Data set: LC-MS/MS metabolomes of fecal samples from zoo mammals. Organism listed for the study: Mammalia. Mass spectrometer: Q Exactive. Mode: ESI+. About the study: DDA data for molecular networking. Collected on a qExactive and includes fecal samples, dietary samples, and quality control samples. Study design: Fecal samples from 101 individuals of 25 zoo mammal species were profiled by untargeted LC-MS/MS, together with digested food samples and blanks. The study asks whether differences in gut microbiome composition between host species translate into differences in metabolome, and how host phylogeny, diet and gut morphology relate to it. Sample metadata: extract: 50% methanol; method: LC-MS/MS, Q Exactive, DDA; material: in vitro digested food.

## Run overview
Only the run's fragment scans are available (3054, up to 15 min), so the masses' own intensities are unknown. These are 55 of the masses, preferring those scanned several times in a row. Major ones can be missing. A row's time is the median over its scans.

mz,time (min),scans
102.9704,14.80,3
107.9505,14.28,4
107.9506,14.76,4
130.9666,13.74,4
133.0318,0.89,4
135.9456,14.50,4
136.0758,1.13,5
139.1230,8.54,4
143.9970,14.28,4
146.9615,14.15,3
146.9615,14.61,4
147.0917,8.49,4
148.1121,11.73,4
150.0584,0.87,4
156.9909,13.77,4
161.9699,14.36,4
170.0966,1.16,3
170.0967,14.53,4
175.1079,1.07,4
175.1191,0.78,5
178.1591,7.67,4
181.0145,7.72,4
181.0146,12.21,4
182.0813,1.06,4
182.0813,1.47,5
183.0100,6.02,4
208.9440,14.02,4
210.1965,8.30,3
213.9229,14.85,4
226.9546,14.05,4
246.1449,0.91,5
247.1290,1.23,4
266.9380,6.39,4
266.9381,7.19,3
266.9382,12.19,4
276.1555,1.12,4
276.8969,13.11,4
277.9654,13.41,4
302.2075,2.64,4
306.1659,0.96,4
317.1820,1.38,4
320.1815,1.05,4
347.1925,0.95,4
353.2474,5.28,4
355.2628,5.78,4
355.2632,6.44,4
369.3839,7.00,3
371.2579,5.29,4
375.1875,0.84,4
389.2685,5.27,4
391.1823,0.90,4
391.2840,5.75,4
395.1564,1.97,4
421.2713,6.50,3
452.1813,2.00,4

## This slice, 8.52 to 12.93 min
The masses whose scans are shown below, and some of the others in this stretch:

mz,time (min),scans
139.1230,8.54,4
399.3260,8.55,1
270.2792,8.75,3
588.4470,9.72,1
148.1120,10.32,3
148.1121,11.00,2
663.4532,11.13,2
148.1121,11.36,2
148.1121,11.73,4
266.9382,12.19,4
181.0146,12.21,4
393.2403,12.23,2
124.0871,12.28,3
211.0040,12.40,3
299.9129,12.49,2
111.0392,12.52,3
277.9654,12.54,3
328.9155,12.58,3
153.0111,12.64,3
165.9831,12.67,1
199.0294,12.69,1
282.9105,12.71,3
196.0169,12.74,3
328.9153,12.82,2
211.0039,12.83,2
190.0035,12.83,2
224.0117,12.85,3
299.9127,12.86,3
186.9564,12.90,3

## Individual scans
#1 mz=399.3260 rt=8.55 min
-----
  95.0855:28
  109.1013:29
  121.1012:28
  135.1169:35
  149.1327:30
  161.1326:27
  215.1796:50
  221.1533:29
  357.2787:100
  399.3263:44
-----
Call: C27H43O2+; most likely C27H46O4 as [M+H-2H2O]+. No structure assigned. (p = 0.77). Class: Steroids and steroid derivatives.
Chance of each structure for C27H46O4 [M+H-2H2O]+:
CC(C)OC(=O)CCC(C)C1CCC2C3CCC4CC(O)CCC4(C)C3CC(O)C12C (in silico), p=0.07
CCCOC(=O)CCC(C)C1CCC2C3CCC4CC(O)CCC4(C)C3CC(O)C12C, p=0.07
CC(C)OC1CCC2(C)C(C1)CC(O)C1C2CCC2(C)C(C(C)CCC(=O)O)CCC12, p=0.05
CC(C)OC1CC2CC(O)CCC2(C)C2CCC3(C)C(C(C)CCC(=O)O)CCC3C12, p=0.03
something else, p=0.78
Peak formulas, by exact mass:
399.3263 precursor
357.2787 C24H37O2+
221.1533 C14H21O2+
215.1796 C16H23+
161.1326 C12H17+
149.1327 C11H17+
135.1169 C10H15+
121.1012 C9H13+
109.1013 C8H13+
95.0855 C7H11+

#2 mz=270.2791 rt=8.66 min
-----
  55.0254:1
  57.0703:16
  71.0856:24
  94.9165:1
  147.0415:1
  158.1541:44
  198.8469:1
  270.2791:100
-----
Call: C17H36NO+; most likely C17H35NO as [M+H]+. No structure assigned. (p = 0.97).
Chance of each structure for C17H35NO [M+H]+:
N,N-bis(2-ethylhexyl)formamide, CCCCC(CC)CN(C=O)CC(CC)CCCC, p=0.28
N,N-dioctylformamide, CCCCCCCCN(C=O)CCCCCCCC, p=0.06
N-octylnonanamide, CCCCCCCCNC(=O)CCCCCCCC, p=0.04
something else, p=0.62
Peak formulas, by exact mass:
270.2791 precursor
158.1541 C9H20NO+
71.0856 C5H11+
57.0703 C4H9+

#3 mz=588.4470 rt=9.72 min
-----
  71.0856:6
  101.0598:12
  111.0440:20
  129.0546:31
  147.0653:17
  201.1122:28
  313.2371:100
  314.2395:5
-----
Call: C32H62NO8+; most likely C32H58O8 as [M+NH4]+. No structure assigned. (p = 0.97).
Peak formulas, by exact mass:
313.2371 C18H33O4+
201.1122 C10H17O4+
147.0653 C6H11O4+
129.0546 C6H9O3+
111.0440 C6H7O2+
101.0598 C5H9O2+
71.0856 C5H11+

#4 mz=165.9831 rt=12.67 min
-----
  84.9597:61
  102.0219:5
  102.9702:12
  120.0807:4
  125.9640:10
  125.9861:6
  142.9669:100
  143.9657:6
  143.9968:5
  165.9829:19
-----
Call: Likely inorganic or metal-containing ion. (p = 0.80)

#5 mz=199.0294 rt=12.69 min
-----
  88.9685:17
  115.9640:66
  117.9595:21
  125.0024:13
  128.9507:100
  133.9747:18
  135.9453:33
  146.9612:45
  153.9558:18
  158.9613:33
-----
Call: Likely inorganic or metal-containing ion. (p = 0.80)

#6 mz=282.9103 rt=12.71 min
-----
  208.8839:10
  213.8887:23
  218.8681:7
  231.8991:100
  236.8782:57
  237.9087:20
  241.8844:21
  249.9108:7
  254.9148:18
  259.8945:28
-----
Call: Likely inorganic or metal-containing ion. (p = 0.80)

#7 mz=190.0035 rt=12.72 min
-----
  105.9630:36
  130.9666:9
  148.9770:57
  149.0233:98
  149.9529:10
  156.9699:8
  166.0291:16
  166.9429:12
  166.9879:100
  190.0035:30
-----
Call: Likely inorganic or metal-containing ion. (p = 0.80)

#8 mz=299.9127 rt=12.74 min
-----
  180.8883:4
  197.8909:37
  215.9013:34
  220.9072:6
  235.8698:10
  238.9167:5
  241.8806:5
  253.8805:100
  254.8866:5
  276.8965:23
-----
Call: Likely inorganic or metal-containing ion. (p = 0.80)

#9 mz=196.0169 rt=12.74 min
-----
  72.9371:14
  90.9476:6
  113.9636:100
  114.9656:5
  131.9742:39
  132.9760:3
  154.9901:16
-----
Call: Likely inorganic or metal-containing ion. (p = 0.80)

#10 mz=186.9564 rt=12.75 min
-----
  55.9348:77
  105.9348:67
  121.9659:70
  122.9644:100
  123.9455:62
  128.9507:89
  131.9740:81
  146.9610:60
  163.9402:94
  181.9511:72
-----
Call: Likely inorganic or metal-containing ion. (p = 0.80)

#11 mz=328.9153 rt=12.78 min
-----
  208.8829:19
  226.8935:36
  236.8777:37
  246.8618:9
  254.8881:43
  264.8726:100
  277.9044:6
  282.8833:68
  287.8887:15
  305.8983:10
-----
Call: Likely inorganic or metal-containing ion. (p = 0.80)

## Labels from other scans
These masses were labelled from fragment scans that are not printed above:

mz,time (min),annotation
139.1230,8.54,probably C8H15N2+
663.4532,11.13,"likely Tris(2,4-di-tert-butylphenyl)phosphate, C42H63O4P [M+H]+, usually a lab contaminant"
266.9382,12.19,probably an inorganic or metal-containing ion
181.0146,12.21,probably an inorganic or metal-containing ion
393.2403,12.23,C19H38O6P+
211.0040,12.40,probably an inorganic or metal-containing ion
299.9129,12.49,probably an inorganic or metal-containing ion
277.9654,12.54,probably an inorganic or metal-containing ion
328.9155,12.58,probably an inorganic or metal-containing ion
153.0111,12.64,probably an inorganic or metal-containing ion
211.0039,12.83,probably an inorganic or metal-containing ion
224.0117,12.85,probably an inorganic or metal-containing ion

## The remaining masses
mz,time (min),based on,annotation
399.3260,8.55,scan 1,probably C27H46O4 [M+H-2H2O]+
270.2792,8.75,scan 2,probably C17H35NO [M+H]+
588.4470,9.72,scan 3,probably C32H58O8 [M+NH4]+
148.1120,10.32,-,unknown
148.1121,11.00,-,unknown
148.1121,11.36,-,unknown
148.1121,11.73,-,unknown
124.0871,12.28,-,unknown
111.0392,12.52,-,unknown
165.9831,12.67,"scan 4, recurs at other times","probably an inorganic or metal-containing ion (perhaps background, or a peak's tail)"
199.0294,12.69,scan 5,probably an inorganic or metal-containing ion
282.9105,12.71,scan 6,probably an inorganic or metal-containing ion
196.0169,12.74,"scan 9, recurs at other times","probably an inorganic or metal-containing ion (perhaps background, or a peak's tail)"
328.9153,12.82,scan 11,probably an inorganic or metal-containing ion
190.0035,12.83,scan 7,probably an inorganic or metal-containing ion
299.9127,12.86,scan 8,probably an inorganic or metal-containing ion
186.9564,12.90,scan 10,probably an inorganic or metal-containing ion